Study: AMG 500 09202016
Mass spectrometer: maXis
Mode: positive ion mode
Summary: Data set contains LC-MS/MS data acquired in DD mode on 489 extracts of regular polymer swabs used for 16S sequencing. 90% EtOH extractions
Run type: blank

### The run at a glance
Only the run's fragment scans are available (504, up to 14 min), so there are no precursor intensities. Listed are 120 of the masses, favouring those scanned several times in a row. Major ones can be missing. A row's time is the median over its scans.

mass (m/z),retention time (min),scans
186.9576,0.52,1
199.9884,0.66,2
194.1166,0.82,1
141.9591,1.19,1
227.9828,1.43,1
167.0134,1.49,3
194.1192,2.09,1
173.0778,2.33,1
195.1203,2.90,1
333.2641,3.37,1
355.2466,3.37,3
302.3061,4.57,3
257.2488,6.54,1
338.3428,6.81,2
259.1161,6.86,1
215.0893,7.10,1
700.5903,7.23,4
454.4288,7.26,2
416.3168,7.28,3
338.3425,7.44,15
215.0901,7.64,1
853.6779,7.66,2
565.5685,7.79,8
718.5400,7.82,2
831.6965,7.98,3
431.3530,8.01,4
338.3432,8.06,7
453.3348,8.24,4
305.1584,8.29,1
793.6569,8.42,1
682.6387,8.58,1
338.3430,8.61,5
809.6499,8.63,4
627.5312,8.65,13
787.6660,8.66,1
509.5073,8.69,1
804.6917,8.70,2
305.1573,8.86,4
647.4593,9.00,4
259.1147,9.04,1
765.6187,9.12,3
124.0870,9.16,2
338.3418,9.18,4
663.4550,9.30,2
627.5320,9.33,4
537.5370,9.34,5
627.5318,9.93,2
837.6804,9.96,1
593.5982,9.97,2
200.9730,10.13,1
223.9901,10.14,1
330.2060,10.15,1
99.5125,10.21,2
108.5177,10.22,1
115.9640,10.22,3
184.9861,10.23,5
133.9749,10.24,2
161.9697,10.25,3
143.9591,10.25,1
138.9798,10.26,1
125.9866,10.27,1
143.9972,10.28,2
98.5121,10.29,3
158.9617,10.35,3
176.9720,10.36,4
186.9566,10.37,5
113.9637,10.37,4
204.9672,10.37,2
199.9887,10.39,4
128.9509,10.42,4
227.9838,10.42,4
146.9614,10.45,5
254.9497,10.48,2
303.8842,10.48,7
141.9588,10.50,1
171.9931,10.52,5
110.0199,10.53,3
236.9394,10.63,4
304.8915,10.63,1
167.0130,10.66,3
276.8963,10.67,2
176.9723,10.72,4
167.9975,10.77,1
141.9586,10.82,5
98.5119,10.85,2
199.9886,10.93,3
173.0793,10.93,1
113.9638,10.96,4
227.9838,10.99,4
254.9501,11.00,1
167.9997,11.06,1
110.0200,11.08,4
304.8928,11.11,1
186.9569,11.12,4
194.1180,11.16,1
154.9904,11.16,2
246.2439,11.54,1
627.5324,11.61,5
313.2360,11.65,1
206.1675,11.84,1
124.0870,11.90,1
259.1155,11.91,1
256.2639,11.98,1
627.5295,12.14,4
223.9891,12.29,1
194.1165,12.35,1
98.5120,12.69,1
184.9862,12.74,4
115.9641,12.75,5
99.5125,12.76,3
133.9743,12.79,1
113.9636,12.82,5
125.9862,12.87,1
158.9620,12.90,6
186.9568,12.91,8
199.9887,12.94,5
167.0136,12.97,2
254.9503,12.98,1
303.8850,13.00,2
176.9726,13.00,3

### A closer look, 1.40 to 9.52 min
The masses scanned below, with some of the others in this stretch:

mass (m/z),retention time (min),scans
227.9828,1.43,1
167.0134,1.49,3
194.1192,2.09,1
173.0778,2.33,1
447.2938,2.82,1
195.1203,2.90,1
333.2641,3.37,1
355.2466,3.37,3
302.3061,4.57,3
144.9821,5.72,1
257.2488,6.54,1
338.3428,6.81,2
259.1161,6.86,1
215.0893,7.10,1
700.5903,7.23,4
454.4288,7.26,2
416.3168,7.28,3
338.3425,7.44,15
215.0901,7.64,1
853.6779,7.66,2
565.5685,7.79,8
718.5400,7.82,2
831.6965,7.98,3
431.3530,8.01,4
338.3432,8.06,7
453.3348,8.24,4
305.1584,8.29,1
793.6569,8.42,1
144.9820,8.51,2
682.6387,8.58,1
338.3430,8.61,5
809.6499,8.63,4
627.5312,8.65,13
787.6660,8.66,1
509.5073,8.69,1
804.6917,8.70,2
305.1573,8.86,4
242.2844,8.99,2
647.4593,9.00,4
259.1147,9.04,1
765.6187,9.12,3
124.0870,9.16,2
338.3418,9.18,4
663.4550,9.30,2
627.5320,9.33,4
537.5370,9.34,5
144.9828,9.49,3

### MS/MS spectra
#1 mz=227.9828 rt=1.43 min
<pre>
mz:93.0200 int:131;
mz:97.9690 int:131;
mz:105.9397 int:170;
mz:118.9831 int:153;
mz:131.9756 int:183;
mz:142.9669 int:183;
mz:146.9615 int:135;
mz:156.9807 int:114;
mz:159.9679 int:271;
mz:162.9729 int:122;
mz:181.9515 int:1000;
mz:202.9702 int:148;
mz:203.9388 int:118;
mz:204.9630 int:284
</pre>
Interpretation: Likely inorganic or metal-containing ion. This scan alone may not settle the call. Confidence 0.78.

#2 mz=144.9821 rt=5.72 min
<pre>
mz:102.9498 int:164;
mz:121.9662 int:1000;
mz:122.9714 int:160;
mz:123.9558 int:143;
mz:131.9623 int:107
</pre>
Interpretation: Ion formula probably C2H7ClO3P+. Some main peaks are unassigned, so the spectrum may be mixed.

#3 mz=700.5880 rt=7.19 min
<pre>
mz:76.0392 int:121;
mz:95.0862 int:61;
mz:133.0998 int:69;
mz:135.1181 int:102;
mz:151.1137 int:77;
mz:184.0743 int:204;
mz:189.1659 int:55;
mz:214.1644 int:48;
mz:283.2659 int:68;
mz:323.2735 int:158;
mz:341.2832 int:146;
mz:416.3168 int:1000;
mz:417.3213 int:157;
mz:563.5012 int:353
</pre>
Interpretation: C44H78NO5+; most likely C44H77NO5 as [M+H]+. No structure assigned. Confidence 0.82.
Annotated peaks:
  76.0392 = C2H6NO2+
  95.0862 = C7H11+
  323.2735 = C24H35+
  341.2832 = C24H37O+
  416.3168 = C26H42NO3+
  563.5012 = C36H67O4+
Chance of each structure for C44H77NO5 [M+H]+:
  CCCCCCCCCCCCCCCCCC(=O)OC1CCC2(C)C(CCC3C2CCC2(C)C(C(C)CCC(=O)NCC(=O)O)CCC32)C1 (38%)
  other (62%)

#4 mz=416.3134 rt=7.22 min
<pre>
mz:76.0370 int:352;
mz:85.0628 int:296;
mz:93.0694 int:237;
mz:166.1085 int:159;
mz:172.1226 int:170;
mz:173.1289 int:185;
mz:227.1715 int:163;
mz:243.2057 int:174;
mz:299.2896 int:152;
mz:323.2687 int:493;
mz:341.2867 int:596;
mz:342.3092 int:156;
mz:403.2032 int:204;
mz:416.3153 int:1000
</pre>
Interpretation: Ion formula probably C26H42NO3+. This scan alone may not settle the call. Some main peaks are unassigned, so the spectrum may be mixed.

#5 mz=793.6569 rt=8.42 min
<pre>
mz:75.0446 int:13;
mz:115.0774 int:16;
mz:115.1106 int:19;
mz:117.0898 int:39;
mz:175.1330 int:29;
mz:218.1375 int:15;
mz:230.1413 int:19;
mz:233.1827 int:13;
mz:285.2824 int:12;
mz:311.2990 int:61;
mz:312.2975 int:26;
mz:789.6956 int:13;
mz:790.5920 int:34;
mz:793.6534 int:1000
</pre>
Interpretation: No confident formula. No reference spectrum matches.

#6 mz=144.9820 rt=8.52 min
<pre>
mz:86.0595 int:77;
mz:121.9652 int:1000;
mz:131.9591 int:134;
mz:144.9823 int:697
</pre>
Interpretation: Ion formula probably C2H7ClO3P+. Some main peaks are unassigned, so the spectrum may be mixed.

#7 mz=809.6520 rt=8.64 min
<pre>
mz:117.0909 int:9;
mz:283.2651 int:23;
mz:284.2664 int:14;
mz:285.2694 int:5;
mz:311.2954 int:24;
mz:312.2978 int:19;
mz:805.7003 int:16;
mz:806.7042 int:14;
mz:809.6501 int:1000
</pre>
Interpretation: Ion formula probably C46H90NaO9+. Another ion of the same compound would help confirm this.

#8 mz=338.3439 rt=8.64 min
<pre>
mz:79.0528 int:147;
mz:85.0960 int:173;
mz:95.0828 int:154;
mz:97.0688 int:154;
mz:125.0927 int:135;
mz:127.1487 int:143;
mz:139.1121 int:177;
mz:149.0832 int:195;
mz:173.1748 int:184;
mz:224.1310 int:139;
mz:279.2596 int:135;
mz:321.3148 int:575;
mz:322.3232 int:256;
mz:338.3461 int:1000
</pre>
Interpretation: Ranked ion formulas (unconfirmed): C22H44NO+ 0.49. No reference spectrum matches.

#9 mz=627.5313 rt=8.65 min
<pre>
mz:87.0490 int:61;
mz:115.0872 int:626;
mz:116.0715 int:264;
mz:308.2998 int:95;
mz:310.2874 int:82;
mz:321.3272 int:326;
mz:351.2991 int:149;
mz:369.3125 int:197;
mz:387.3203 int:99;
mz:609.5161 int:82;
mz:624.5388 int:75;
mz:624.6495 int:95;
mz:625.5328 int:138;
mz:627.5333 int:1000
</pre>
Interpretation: Ion formula probably C36H71N2O6+. Confidence 0.62.
Annotated peaks:
  115.0872 = C5H11N2O+
  321.3272 = C21H41N2+
  351.2991 = C21H39N2O2+
  369.3125 = C21H41N2O3+
  387.3203 = C21H43N2O4+
  609.5161 = C36H69N2O5+
  627.5333 = C36H71N2O6+ precursor

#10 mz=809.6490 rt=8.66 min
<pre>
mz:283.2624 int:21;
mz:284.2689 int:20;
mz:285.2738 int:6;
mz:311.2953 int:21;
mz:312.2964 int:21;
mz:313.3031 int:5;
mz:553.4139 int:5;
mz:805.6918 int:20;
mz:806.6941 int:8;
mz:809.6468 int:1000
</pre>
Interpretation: Ion formula probably C46H90NaO9+. Another ion of the same compound would help confirm this.

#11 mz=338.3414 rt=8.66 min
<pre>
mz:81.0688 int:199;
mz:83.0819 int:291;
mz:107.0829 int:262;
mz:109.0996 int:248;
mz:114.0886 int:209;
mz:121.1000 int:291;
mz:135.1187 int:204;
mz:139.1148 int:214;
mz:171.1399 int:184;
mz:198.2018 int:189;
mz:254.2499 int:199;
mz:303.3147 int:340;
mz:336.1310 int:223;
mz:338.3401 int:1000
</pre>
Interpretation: Ion formula probably C22H44NO+. Some main peaks are unassigned, so the spectrum may be mixed.

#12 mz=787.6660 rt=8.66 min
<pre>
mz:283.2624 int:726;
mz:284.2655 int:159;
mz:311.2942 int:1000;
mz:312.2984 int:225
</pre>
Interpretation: [M+H]+ of C46H90O9; a weak lead is CCCCCCCCCCCCCCCCCC(=O)OCCOCCOCCOCCOCCOCCOC(=O)CCCCCCCCCCCCCCC or something close to it. Confidence 0.65.
Annotated peaks:
  283.2624 = C18H35O2+
  311.2942 = C20H39O2+

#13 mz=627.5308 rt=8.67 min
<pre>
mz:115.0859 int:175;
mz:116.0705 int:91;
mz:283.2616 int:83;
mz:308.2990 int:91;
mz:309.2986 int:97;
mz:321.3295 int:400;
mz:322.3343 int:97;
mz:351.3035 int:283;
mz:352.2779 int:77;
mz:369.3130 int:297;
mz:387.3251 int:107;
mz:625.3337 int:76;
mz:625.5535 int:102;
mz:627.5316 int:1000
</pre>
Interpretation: No confident formula. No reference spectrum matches.

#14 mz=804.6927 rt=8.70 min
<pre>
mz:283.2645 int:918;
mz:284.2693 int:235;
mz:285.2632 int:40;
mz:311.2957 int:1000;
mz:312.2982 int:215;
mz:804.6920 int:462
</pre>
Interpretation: Elutes with scan 12, and together they fit one molecule, C46H90O9, as [M+H]+ there and [M+NH4]+ here. Likely CCCCCCCCCCCCCCCCCC(=O)OCCOCCOCCOCCOCCOCCOC(=O)CCCCCCCCCCCCCCC or a close isomer (C46H90O9, [M+NH4]+). Confidence 0.72.
Annotated peaks:
  283.2645 = C18H35O2+
  311.2957 = C20H39O2+
  804.6920 = C46H94NO9+ precursor

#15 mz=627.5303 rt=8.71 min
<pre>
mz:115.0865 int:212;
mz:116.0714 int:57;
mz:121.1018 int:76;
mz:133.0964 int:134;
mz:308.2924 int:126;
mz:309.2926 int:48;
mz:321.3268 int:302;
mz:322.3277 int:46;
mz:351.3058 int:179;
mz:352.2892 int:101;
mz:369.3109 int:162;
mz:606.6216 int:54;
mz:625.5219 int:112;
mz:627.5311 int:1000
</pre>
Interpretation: No confident formula. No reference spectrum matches.

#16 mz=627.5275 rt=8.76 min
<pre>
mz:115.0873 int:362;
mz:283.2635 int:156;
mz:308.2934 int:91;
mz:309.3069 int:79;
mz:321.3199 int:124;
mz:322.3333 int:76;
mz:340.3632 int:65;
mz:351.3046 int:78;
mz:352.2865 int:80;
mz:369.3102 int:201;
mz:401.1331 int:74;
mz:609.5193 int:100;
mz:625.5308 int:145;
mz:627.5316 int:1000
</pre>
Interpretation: Ranked ion formulas (unconfirmed): C36H71N2O6+ 0.18. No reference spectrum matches.

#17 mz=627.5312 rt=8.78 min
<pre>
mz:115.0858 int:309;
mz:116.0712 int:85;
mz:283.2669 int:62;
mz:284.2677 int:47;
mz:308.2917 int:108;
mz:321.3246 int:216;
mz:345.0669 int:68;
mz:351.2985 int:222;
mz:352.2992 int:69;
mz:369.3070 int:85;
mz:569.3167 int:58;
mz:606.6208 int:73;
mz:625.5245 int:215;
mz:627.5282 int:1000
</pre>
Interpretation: No confident formula. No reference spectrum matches.

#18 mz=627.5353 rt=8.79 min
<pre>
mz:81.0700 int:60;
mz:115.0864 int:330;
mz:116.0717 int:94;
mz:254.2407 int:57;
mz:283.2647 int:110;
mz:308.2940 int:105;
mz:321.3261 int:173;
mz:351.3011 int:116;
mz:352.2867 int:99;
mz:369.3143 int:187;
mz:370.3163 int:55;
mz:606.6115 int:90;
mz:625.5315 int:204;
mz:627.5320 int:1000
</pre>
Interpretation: No confident formula. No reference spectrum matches.

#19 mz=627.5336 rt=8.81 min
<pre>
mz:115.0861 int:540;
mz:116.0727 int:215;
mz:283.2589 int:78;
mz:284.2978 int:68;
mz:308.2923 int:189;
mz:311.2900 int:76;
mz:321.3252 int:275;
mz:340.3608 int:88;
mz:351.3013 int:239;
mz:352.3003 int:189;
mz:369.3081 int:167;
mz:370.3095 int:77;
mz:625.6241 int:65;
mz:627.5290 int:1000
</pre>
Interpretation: No confident formula. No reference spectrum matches.

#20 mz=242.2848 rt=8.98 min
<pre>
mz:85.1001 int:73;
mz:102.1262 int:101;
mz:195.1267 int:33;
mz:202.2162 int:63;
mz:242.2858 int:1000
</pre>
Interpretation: The ion is C16H36N+. This scan alone may not settle the call.

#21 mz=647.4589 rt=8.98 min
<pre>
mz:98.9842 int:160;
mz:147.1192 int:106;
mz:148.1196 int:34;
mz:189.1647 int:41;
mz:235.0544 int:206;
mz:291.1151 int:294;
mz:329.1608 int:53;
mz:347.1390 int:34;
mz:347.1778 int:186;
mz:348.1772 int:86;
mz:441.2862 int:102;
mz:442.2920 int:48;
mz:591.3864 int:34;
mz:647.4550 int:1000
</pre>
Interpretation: The ion is C42H64O3P+. This scan alone may not settle the call.

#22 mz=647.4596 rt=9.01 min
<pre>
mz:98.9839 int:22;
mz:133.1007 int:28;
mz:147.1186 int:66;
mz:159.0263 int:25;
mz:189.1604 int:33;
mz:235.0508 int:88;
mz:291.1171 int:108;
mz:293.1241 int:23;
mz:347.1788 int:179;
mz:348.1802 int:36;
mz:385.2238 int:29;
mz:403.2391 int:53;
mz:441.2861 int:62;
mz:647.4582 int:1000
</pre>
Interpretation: C42H64O3P+; most likely C42H63O3P as [M+H]+. No structure assigned. This scan alone may not settle the call. Confidence 0.88.
Annotated peaks:
  133.1007 = C10H13+
  235.0508 = C12H12O3P+
  291.1171 = C23H15+
  403.2391 = C24H36O3P+
  647.4582 = C42H64O3P+ precursor

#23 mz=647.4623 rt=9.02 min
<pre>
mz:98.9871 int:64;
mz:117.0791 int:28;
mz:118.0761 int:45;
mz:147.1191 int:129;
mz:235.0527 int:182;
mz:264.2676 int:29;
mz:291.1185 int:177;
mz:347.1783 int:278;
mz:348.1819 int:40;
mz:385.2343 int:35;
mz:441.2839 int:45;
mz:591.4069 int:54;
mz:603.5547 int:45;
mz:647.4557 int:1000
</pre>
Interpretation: Ion formula probably C42H64O3P+. This scan alone may not settle the call.

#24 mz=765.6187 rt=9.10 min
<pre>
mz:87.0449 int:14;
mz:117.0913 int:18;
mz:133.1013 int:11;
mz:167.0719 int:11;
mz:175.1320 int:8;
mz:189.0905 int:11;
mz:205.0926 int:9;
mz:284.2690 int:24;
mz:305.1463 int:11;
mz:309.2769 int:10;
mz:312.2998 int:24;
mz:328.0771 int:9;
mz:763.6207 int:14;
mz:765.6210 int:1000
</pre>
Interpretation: Ion formula probably C44H86NaO8+. Another ion of the same compound would help confirm this.

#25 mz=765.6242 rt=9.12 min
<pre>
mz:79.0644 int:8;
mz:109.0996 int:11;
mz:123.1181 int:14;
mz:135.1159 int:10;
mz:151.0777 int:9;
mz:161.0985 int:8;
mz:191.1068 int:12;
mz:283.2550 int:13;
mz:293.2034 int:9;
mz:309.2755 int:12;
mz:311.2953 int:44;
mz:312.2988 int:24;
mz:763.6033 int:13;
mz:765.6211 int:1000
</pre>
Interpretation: No confident formula. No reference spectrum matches.

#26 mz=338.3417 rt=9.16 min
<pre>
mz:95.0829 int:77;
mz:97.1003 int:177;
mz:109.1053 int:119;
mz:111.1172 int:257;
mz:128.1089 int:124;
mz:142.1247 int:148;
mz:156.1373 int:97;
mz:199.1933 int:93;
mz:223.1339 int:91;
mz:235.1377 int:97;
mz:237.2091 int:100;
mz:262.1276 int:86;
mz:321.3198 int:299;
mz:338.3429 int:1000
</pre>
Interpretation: The ion is C22H44NO+.

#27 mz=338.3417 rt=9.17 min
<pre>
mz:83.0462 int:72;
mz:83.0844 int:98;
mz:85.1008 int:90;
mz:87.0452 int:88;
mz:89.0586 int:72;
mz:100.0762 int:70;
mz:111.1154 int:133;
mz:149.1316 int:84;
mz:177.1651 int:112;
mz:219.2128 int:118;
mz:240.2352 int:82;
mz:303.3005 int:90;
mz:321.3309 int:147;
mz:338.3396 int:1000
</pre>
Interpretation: Ion formula probably C22H44NO+.

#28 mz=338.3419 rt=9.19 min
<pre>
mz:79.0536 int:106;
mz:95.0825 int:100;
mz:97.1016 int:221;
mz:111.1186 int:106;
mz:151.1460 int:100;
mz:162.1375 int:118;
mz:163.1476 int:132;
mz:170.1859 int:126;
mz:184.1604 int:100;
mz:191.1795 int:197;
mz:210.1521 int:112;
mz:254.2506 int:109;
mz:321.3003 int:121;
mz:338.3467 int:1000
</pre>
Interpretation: Ranked ion formulas (unconfirmed): C22H44NO+ 0.34. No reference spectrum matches.

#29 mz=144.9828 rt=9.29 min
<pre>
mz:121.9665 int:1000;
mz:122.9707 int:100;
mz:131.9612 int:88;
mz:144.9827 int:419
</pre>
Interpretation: Likely inorganic or metal-containing ion. Confidence 0.80.

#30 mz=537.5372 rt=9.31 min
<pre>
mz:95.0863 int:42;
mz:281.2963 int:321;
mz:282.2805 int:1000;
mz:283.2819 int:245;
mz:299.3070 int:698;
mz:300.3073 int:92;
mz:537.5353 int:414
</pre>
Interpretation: [M+H]+ of C34H68N2O2; a weak lead is N-[2-(hexadecanoylamino)ethyl]hexadecanamide, CCCCCCCCCCCCCCCC(=O)NCCNC(=O)CCCCCCCCCCCCCCC or something close to it. Confidence 0.67. Likely class: Fatty Acyls.
Annotated peaks:
  95.0863 = C7H11+
  281.2963 = C18H37N2+
  282.2805 = C18H36NO+
  299.3070 = C18H39N2O+
  537.5353 = C34H69N2O2+ precursor

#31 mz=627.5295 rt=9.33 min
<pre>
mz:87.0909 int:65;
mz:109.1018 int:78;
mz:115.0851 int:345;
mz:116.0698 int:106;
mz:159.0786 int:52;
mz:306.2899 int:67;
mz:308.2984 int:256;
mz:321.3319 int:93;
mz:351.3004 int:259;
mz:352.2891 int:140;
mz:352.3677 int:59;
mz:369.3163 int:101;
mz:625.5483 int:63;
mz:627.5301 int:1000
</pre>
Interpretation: No confident formula. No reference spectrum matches.

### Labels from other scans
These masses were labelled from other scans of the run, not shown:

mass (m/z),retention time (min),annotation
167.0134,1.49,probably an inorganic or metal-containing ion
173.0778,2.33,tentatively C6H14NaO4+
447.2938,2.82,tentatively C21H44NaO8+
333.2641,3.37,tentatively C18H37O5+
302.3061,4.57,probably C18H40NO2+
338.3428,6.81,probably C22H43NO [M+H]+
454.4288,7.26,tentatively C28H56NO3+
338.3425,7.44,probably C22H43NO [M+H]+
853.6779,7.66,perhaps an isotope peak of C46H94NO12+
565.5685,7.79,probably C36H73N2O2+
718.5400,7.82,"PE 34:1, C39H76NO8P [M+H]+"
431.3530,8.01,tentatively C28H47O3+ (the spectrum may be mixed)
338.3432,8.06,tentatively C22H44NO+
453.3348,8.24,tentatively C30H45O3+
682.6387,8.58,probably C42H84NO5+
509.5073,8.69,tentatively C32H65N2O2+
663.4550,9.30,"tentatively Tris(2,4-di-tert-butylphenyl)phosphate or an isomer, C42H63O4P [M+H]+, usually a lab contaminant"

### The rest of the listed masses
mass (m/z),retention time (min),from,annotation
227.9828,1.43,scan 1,probably an inorganic or metal-containing ion
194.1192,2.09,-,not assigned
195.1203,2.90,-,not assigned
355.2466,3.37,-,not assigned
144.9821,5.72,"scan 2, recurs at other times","tentatively C2H7ClO3P+ (the spectrum may be mixed) (perhaps background, or a peak's tail)"
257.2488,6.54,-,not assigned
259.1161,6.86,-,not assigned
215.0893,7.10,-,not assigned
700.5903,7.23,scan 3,probably C44H77NO5 [M+H]+
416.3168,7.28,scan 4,tentatively C26H42NO3+ (the spectrum may be mixed)
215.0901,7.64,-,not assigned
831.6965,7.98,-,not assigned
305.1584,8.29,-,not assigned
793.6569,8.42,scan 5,not assigned
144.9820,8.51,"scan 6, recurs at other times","tentatively C2H7ClO3P+ (the spectrum may be mixed) (perhaps background, or a peak's tail)"
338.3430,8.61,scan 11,tentatively C22H44NO+ (the spectrum may be mixed)
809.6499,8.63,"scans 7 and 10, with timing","probably [M+Na]+ of the molecule that gives 804.6917 (C46H90O9), usually a lab contaminant"
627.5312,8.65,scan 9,tentatively C36H71N2O6+
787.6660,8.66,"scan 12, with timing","probably [M+H]+ of the molecule that gives 804.6917 (C46H90O9), usually a lab contaminant"
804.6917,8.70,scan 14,"likely CCCCCCCCCCCCCCCCCC(=O)OCCOCCOCCOCCOCCOCCOC(=O)CCCCCCCCCCCCCCC or an isomer, C46H90O9 [M+NH4]+, usually a lab contaminant"
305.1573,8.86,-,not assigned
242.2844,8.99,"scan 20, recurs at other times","probably C16H36N+ (perhaps background, or a peak's tail)"
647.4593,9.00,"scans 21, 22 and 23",probably C42H63O3P [M+H]+
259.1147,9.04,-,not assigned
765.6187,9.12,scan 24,tentatively C44H86NaO8+
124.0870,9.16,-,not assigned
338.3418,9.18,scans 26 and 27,probably C22H44NO+
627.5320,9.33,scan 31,not assigned
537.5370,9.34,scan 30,"tentatively N-[2-(hexadecanoylamino)ethyl]hexadecanamide or an isomer, C34H68N2O2 [M+H]+, usually a lab contaminant"
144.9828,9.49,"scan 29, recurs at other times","probably an inorganic or metal-containing ion (perhaps background, or a peak's tail)"

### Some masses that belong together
- At 8.70 min, 3 masses probably come from one molecule, likely CCCCCCCCCCCCCCCCCC(=O)OCCOCCOCCOCCOCCOCCOC(=O)CCCCCCCCCCCCCCC or an isomer (C46H90O9), usually a lab contaminant: 804.6917 [M+NH4]+, 787.6660 [M+H]+ and 809.6499 [M+Na]+.